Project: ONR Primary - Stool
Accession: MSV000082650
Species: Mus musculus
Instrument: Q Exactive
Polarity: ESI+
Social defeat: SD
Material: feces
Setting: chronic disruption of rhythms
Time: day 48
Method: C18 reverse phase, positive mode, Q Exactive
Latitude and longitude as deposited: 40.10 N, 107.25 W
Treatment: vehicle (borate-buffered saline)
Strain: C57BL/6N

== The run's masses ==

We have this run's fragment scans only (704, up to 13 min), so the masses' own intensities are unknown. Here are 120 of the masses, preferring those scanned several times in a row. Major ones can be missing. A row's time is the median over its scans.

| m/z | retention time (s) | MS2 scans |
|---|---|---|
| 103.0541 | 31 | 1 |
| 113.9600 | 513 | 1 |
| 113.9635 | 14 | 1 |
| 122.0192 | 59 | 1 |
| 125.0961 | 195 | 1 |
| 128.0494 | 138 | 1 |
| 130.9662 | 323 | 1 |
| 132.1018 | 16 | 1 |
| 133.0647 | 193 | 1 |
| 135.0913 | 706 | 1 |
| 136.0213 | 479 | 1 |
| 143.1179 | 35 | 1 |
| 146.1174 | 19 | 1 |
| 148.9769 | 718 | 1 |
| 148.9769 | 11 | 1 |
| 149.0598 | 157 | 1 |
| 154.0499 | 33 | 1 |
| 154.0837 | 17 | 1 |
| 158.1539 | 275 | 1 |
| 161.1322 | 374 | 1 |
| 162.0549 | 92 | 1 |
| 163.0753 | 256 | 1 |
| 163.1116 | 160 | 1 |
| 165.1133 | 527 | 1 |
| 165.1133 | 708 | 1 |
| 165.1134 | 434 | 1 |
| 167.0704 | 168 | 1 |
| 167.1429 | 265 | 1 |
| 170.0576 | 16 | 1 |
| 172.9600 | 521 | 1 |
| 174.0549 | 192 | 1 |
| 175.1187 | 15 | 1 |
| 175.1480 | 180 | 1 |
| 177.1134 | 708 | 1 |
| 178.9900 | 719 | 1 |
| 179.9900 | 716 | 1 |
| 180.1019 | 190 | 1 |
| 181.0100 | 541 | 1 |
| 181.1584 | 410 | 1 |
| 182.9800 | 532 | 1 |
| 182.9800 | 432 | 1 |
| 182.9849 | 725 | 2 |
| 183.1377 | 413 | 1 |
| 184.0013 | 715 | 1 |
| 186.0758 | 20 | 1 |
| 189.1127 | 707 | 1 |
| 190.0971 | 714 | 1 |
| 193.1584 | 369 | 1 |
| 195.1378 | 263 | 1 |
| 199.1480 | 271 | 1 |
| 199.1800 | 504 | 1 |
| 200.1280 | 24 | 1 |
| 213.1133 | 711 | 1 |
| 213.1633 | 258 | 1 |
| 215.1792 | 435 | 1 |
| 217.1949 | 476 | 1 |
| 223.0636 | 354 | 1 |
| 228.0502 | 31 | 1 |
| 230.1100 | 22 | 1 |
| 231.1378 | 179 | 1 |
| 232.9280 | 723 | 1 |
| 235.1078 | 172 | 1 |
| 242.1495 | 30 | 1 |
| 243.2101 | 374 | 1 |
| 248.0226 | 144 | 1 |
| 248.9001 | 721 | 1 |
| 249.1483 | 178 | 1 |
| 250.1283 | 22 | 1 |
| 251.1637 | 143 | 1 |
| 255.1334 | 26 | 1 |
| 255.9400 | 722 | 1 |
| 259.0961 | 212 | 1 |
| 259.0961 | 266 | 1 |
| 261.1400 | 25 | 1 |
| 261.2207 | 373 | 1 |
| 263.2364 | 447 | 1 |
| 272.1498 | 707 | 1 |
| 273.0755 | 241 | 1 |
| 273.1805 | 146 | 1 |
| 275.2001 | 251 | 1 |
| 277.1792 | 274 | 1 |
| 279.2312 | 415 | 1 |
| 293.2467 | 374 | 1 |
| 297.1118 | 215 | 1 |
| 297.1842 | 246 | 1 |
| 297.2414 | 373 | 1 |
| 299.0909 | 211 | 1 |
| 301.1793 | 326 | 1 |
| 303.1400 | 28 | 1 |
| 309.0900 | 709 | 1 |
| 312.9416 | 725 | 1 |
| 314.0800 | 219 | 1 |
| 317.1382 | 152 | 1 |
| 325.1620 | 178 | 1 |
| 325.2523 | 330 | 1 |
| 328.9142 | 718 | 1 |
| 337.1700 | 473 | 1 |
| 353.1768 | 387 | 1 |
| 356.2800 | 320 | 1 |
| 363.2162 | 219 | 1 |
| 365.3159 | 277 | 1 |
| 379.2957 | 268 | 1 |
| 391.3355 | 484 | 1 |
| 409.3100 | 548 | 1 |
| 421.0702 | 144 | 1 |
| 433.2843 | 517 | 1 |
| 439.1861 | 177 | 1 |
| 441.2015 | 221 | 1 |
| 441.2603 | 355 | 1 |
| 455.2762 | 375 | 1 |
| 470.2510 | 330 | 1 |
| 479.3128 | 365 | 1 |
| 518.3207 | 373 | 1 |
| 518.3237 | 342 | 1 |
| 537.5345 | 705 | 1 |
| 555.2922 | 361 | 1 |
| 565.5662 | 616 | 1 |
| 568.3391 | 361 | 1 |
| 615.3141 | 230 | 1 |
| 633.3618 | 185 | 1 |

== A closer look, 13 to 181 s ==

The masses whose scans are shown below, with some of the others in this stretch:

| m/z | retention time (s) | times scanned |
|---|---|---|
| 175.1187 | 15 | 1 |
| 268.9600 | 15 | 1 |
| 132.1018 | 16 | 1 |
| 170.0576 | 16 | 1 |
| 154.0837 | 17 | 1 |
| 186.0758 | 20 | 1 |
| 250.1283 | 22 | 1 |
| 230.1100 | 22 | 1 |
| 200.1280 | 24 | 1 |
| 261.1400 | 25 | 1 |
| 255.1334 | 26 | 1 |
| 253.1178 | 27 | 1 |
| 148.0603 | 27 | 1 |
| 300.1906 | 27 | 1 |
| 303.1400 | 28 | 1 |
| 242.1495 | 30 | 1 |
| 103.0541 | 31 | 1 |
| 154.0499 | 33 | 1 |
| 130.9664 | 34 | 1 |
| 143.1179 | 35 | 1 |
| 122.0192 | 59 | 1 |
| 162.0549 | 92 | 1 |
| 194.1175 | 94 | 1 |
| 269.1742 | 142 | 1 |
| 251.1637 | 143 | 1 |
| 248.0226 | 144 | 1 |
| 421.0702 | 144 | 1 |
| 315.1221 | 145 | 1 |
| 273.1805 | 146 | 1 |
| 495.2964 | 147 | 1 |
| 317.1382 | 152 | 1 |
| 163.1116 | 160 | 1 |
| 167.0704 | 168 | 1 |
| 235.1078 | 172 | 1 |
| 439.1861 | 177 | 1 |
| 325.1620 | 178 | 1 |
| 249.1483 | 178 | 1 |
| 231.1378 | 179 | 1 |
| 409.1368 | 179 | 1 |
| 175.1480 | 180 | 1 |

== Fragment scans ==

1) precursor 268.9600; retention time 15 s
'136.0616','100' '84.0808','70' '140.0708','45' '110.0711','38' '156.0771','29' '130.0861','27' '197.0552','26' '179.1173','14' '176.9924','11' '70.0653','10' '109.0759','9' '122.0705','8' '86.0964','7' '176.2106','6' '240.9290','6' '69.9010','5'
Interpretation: Formula: undetermined. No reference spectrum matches.

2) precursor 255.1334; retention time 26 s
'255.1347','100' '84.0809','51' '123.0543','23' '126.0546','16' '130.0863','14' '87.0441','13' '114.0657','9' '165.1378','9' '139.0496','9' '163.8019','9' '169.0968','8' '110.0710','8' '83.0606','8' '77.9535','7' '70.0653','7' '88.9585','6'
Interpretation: Ion formula C12H19N2O4+; adduct and structure open. A better scan would help confirm this.
Fragment ions:
- m/z 70.0653 C4H8N+ (C8H11NO4 lost)
- m/z 83.0606 C4H7N2+ (C8H12O4 lost)
- m/z 84.0809 C5H10N+ (C7H9NO4 lost)
- m/z 87.0441 C4H7O2+ (C8H12N2O2 lost)
- m/z 123.0543 C6H7N2O+ (C6H12O3 lost)
- m/z 126.0546 C6H8NO2+ (C6H11NO2 lost)
- m/z 130.0863 C6H12NO2+ (C6H7NO2 lost)
- m/z 139.0496 C6H7N2O2+ (C6H12O2 lost)
- m/z 165.1378 C10H17N2+ (C2H2O4 lost)
- m/z 169.0968 C8H13N2O2+ (C4H6O2 lost)
- m/z 255.1347 C12H19N2O4+ (precursor)
Candidates for C12H18N2O4 [M+H]+, with the chance of each:
- Pyridosine, Cc1cc(=O)c(O)cn1CCCCC(N)C(=O)O 19%
- Furosine, NC(CCCCNCC(=O)c1ccco1)C(=O)O 6%
- not listed 75%

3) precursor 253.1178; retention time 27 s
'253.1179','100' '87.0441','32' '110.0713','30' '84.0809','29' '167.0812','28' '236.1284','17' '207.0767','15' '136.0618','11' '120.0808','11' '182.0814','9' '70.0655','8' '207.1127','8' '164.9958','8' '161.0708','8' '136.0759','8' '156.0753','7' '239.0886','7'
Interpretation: Ion formula probably C12H17N2O4+.
Fragment ions:
- m/z 70.0655 C4H8N+ (C8H9NO4 lost)
- m/z 84.0809 C5H10N+ (C7H7NO4 lost)
- m/z 87.0441 C4H7O2+ (C8H10N2O2 lost)
- m/z 120.0808 C8H10N+ (C4H7NO4 lost)
- m/z 136.0759 C8H10NO+ (C4H7NO3 lost)
- m/z 161.0708 C9H9N2O+ (C3H8O3 lost)
- m/z 167.0812 C8H11N2O2+ (C4H6O2 lost)
- m/z 182.0814 C9H12NO3+ (C3H5NO lost)
- m/z 207.0767 C10H11N2O3+ (C2H6O lost)
- m/z 207.1127 C11H15N2O2+ (CH2O2 lost)
- m/z 253.1179 C12H17N2O4+ (precursor)

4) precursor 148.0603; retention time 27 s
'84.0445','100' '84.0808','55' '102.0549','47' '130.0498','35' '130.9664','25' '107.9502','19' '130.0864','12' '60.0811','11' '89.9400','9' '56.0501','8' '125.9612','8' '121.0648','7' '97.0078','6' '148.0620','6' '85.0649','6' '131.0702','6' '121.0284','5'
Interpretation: [M+H]+ of C5H9NO4; probably glutamic acid, NC(CCC(=O)O)C(=O)O or a near isomer. Class: Carboxylic acids and derivatives.
Fragment ions:
- m/z 56.0501 C3H6N+ (C2H4O4 lost)
- m/z 60.0811 C3H10N+ (C2O4 lost)
- m/z 84.0445 C4H6NO+ (CH2O2 + H2O lost)
- m/z 102.0549 C4H8NO2+ (CH2O2 lost)
- m/z 130.0498 C5H8NO3+ (H2O lost)
- m/z 148.0620 C5H10NO4+ (precursor)
Candidates for C5H9NO4 [M+H]+, with the chance of each:
- glutamic acid, NC(CCC(=O)O)C(=O)O 47%
- not listed 53%

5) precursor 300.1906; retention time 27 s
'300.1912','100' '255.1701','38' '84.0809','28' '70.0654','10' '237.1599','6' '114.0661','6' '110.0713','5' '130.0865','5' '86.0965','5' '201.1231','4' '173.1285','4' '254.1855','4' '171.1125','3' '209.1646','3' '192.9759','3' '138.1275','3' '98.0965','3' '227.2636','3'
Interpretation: Ion formula probably C14H26N3O4+. A better scan would help confirm this.
Fragment ions:
- m/z 70.0654 C4H8N+
- m/z 84.0809 C5H10N+
- m/z 86.0965 C5H12N+
- m/z 98.0965 C6H12N+
- m/z 110.0713 C5H8N3+ (C9H18O4 lost)
- m/z 114.0661 C4H8N3O+ (C10H18O3 lost)
- m/z 130.0865 C6H12NO2+ (C8H14N2O2 lost)
- m/z 138.1275 C9H16N+ (C5H10N2O4 lost)
- m/z 171.1125 C8H15N2O2+ (C6H11NO2 lost)
- m/z 173.1285 C8H17N2O2+ (C6H9NO2 lost)
- m/z 201.1231 C9H17N2O3+ (C5H9NO lost)
- m/z 209.1646 C12H21N2O+ (C2H5NO3 lost)
- m/z 237.1599 C13H21N2O2+ (CH5NO2 lost)
- m/z 254.1855 C13H24N3O2+ (CH2O2 lost)
- m/z 255.1701 C13H23N2O3+ (CH3NO lost)
- m/z 300.1912 C14H26N3O4+ (precursor)

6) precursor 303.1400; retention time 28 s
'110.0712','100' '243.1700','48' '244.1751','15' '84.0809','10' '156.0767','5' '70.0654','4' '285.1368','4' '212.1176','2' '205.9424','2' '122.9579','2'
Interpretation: Small ions: 156.0767 C6H10N3O2+, 110.0712 C5H8N3+, 84.0809 C5H10N+. Commonly read as 110.0712 (histidine immonium), though other structures fit. Formula: undetermined. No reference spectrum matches.

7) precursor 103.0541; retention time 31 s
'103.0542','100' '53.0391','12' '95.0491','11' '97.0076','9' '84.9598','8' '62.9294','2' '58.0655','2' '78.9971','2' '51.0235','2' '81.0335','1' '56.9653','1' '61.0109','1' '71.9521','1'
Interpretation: Ion formula C8H7+; adduct and structure open. A better scan would help confirm this.

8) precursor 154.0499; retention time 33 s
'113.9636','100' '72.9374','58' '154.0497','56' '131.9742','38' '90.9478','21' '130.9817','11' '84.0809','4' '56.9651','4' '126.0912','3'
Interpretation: Likely inorganic or metal-containing ion.

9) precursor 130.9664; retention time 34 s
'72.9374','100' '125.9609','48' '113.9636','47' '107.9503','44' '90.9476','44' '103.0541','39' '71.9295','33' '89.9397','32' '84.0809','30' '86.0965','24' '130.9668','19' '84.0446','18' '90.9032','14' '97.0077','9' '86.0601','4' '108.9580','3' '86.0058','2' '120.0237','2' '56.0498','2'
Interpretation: Likely inorganic or metal-containing ion.

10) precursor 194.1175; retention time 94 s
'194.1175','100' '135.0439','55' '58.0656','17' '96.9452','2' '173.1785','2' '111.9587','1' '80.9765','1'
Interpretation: Ion C11H16NO2+, likely [M+H]+ of C11H15NO2; structure open.
Fragment ions:
- m/z 58.0656 C3H8N+ (C8H8O2 lost)
- m/z 135.0439 C8H7O2+ (C3H9N lost)
- m/z 194.1175 C11H16NO2+ (precursor)
Candidates for C11H15NO2 [M+H]+, with the chance of each:
- 1,3-Benzodioxolylbutanamine, CCC(N)Cc1ccc2c(c1)OCO2 16%
- 3-[[ethyl(methyl)amino]methyl]benzoic acid, CCN(C)Cc1cccc(C(=O)O)c1 6%
- CNC(C)Cc1cccc(C(=O)O)c1 (in silico) 3%
- not listed 75%

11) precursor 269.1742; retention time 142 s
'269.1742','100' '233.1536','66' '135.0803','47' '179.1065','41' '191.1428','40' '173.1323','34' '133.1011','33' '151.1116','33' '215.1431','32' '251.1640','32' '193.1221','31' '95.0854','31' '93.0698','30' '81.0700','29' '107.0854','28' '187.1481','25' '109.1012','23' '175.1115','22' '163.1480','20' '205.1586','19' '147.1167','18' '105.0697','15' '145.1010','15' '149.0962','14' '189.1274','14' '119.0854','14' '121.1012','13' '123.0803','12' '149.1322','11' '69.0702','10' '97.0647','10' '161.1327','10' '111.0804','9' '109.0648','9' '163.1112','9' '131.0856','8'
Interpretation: Ion C15H25O4+, likely [M+H]+ of C15H24O4; structure open.
Fragment ions:
- m/z 69.0702 C5H9+
- m/z 81.0700 C6H9+ (C9H16O4 lost)
- m/z 93.0698 C7H9+ (C8H16O4 lost)
- m/z 95.0854 C7H11+ (C8H14O4 lost)
- m/z 97.0647 C6H9O+ (C9H16O3 lost)
- m/z 105.0697 C8H9+ (C7H16O4 lost)
- m/z 107.0854 C8H11+ (C7H14O4 lost)
- m/z 109.0648 C7H9O+ (C8H16O3 lost)
- m/z 109.1012 C8H13+ (C7H12O4 lost)
- m/z 111.0804 C7H11O+ (C8H14O3 lost)
- m/z 119.0854 C9H11+ (C6H14O4 lost)
- m/z 121.1012 C9H13+ (C6H12O4 lost)
- m/z 123.0803 C8H11O+ (C7H14O3 lost)
- m/z 131.0856 C10H11+
- m/z 133.1011 C10H13+ (C5H12O4 lost)
- m/z 135.0803 C9H11O+ (C6H14O3 lost)
- m/z 145.1010 C11H13+
- m/z 147.1167 C11H15+ (C4H10O4 lost)
- m/z 149.0962 C10H13O+ (C5H12O3 lost)
- m/z 149.1322 C11H17+ (C4H8O4 lost)
- m/z 151.1116 C10H15O+ (C5H10O3 lost)
- m/z 161.1327 C12H17+ (C3H8O4 lost)
- m/z 163.1112 C11H15O+ (C4H10O3 lost)
- m/z 163.1480 C12H19+ (C3H6O4 lost)
- m/z 173.1323 C13H17+
- m/z 175.1115 C12H15O+
- m/z 179.1065 C11H15O2+ (C4H10O2 lost)
- m/z 187.1481 C14H19+
- m/z 189.1274 C13H17O+
- m/z 191.1428 C13H19O+ (C2H6O3 lost)
- m/z 193.1221 C12H17O2+ (C3H8O2 lost)
- m/z 205.1586 C14H21O+ (CH2O2 + H2O lost)
- m/z 215.1431 C15H19O+ (3 H2O lost)
- m/z 233.1536 C15H21O2+ (2 H2O lost)
- m/z 251.1640 C15H23O3+ (H2O lost)
- m/z 269.1742 C15H25O4+ (precursor)
Candidates for C15H24O4 [M+H]+, with the chance of each:
- Deoxydihydro-artemisinin, CC1CCC2C(C)C(O)OC3OC4(C)CCC1C32O4 10%
- CC1CCC2C(C)COC3OC4(C)CCC1C32OO4 3%
- not listed 87%

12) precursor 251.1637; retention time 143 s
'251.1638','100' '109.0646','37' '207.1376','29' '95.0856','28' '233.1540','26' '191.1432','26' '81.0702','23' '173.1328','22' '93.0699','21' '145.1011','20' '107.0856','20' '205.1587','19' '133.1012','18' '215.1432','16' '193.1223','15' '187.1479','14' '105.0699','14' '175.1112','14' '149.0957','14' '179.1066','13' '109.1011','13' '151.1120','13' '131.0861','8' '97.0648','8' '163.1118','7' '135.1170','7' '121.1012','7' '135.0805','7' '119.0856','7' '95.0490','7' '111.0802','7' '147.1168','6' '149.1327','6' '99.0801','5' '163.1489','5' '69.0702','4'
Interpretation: Comes out with scan 11, and together they fit one molecule, C15H24O4, as [M+H]+ there and [M+H-H2O]+ here. That would make the ion C15H23O3+.
Fragment ions:
- m/z 69.0702 C5H9+ (C10H14O3 lost)
- m/z 81.0702 C6H9+ (C9H14O3 lost)
- m/z 93.0699 C7H9+ (C8H14O3 lost)
- m/z 95.0490 C6H7O+ (C9H16O2 lost)
- m/z 95.0856 C7H11+ (C8H12O3 lost)
- m/z 97.0648 C6H9O+ (C9H14O2 lost)
- m/z 99.0801 C6H11O+ (C9H12O2 lost)
- m/z 105.0699 C8H9+ (C7H14O3 lost)
- m/z 107.0856 C8H11+ (C7H12O3 lost)
- m/z 109.0646 C7H9O+ (C8H14O2 lost)
- m/z 109.1011 C8H13+ (C7H10O3 lost)
- m/z 111.0802 C7H11O+ (C8H12O2 lost)
- m/z 119.0856 C9H11+ (C6H12O3 lost)
- m/z 121.1012 C9H13+ (C6H10O3 lost)
- m/z 131.0861 C10H11+ (C5H12O3 lost)
- m/z 133.1012 C10H13+ (C5H10O3 lost)
- m/z 135.0805 C9H11O+ (C6H12O2 lost)
- m/z 135.1170 C10H15+ (C5H8O3 lost)
- m/z 145.1011 C11H13+ (C4H10O3 lost)
- m/z 147.1168 C11H15+ (C4H8O3 lost)
- m/z 149.0957 C10H13O+ (C5H10O2 lost)
- m/z 149.1327 C11H17+ (C4H6O3 lost)
- m/z 151.1120 C10H15O+ (C5H8O2 lost)
- m/z 163.1118 C11H15O+ (C4H8O2 lost)
- m/z 163.1489 C12H19+ (C3H4O3 lost)
- m/z 173.1328 C13H17+ (C2H6O3 lost)
- m/z 175.1112 C12H15O+ (C3H8O2 lost)
- m/z 179.1066 C11H15O2+ (C4H8O lost)
- m/z 187.1479 C14H19+ (CH2O2 + H2O lost)
- m/z 191.1432 C13H19O+ (C2H4O2 lost)
- m/z 193.1223 C12H17O2+ (C3H6O lost)
- m/z 205.1587 C14H21O+ (CH2O2 lost)
- m/z 207.1376 C13H19O2+ (C2H4O lost)
- m/z 215.1432 C15H19O+ (2 H2O lost)
- m/z 233.1540 C15H21O2+ (H2O lost)
- m/z 251.1638 C15H23O3+ (precursor)

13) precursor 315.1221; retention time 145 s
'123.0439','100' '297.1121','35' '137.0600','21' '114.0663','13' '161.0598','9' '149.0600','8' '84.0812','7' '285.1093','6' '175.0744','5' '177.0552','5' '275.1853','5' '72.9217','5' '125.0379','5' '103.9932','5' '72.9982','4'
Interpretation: Ion formula C18H19O5+; adduct and structure open. This ion alone may not settle the call.
Fragment ions:
- m/z 123.0439 C7H7O2+ (C11H12O3 lost)
- m/z 137.0600 C8H9O2+ (C10H10O3 lost)
- m/z 149.0600 C9H9O2+ (C9H10O3 lost)
- m/z 161.0598 C10H9O2+ (C8H10O3 lost)
- m/z 175.0744 C11H11O2+ (C7H8O3 lost)
- m/z 177.0552 C10H9O3+ (C8H10O2 lost)
- m/z 297.1121 C18H17O4+ (H2O lost)

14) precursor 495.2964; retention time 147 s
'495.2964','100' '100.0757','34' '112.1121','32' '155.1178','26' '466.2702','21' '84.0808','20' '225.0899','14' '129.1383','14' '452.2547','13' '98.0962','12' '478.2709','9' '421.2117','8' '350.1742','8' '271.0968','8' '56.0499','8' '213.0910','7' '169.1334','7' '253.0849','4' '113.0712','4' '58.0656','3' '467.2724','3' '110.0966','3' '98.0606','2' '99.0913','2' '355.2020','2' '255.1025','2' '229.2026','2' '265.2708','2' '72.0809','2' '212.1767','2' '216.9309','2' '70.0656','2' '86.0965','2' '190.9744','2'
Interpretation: Ion C28H39N4O4+, likely [M+H]+ of C28H38N4O4; structure open. Class: Macrolactams.
Fragment ions:
- m/z 56.0499 C3H6N+
- m/z 58.0656 C3H8N+
- m/z 70.0656 C4H8N+
- m/z 72.0809 C4H10N+
- m/z 84.0808 C5H10N+
- m/z 86.0965 C5H12N+
- m/z 98.0606 C5H8NO+
- m/z 98.0962 C6H12N+
- m/z 99.0913 C5H11N2+
- m/z 100.0757 C5H10NO+
- m/z 110.0966 C7H12N+
- m/z 112.1121 C7H14N+
- m/z 113.0712 C5H9N2O+
- m/z 129.1383 C7H17N2+
- m/z 155.1178 C8H15N2O+
- m/z 169.1334 C9H17N2O+
- m/z 213.0910 C14H13O2+
- m/z 225.0899 C13H11N3O+•
- m/z 229.2026 C11H25N4O+
- m/z 253.0849 C16H13O3+
- m/z 255.1025 C16H15O3+
- m/z 350.1742 C22H24NO3+ (C6H15N3O lost)
- m/z 355.2020 C21H27N2O3+ (C7H12N2O lost)
- m/z 421.2117 C25H29N2O4+ (C3H10N2 lost)
- m/z 452.2547 C26H34N3O4+ (C2H5N lost)
- m/z 466.2702 C27H36N3O4+ (CH3N lost)
- m/z 478.2709 C28H36N3O4+ (NH3 lost)
- m/z 495.2964 C28H39N4O4+ (precursor)
Candidates for C28H38N4O4 [M+H]+, with the chance of each:
- O=C1CC2NCCCNCCCCN(CCCN1)C(=O)CCc1ccc(O)c(c1)Oc1ccc2cc1 (in silico) 17%
- O=C1CC2NCCCNCCCCN(CCCN1)C(=O)C(Cc1ccc(O)cc1)c1cc2ccc1O (in silico) 3%
- not listed 80%

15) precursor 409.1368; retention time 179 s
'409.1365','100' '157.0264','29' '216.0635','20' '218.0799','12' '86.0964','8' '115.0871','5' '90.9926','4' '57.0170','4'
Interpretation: Small ions: 115.0871 C5H11N2O+, 86.0964 C5H12N+. Commonly read as 86.0964 (leucine or isoleucine immonium), though other structures fit. Formula: undetermined. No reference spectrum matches.

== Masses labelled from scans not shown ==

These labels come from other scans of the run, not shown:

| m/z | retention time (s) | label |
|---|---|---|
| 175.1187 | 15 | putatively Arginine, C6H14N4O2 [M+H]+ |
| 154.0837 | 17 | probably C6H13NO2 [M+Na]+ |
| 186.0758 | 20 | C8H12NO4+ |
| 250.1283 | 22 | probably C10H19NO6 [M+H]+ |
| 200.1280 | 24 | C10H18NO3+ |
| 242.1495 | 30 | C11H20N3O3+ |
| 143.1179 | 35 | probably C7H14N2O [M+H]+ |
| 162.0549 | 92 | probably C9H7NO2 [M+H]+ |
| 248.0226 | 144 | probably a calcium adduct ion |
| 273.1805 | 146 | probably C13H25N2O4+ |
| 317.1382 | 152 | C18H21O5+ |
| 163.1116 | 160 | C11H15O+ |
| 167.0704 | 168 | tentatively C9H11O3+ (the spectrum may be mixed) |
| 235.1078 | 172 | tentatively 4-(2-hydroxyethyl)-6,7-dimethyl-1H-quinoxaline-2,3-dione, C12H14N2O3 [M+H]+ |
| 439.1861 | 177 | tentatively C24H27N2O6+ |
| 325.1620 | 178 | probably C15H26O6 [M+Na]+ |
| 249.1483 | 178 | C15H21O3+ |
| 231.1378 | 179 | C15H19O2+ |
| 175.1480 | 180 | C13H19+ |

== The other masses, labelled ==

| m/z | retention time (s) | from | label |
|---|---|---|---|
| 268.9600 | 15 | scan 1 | unlabelled |
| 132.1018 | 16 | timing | probably [M+H]+ of the molecule that gives 154.0837 (C6H13NO2) |
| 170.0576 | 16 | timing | probably [M+K]+ of the molecule that gives 154.0837 (C6H13NO2) |
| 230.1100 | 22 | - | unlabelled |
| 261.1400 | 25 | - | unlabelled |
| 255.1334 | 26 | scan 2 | probably C12H19N2O4+ |
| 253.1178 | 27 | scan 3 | tentatively C12H17N2O4+ |
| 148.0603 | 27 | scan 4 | likely glutamic acid or an isomer, C5H9NO4 [M+H]+ |
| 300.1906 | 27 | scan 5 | tentatively C14H26N3O4+ |
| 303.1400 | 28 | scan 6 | unlabelled |
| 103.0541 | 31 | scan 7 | probably C8H7+ |
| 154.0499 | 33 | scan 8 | probably an inorganic or metal-containing ion |
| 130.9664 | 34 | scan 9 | probably an inorganic or metal-containing ion |
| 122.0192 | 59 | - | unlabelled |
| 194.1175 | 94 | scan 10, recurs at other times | probably C11H15NO2 [M+H]+ (perhaps background, or a peak's tail) |
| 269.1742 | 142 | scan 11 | probably C15H24O4 [M+H]+ |
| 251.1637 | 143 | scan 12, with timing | probably [M+H-H2O]+ of the molecule that gives 269.1742 (C15H24O4) |
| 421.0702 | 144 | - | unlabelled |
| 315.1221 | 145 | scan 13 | probably C18H19O5+ |
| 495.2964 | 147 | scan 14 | probably C28H38N4O4 [M+H]+ |
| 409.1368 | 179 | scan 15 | unlabelled |

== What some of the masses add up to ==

- At 17 s, 3 masses probably come from one molecule, C6H13NO2: 154.0837 [M+Na]+, 132.1018 [M+H]+ and 170.0576 [M+K]+.
- At 142 s, 2 masses probably come from one molecule, C15H24O4: 269.1742 [M+H]+ and 251.1637 [M+H-H2O]+.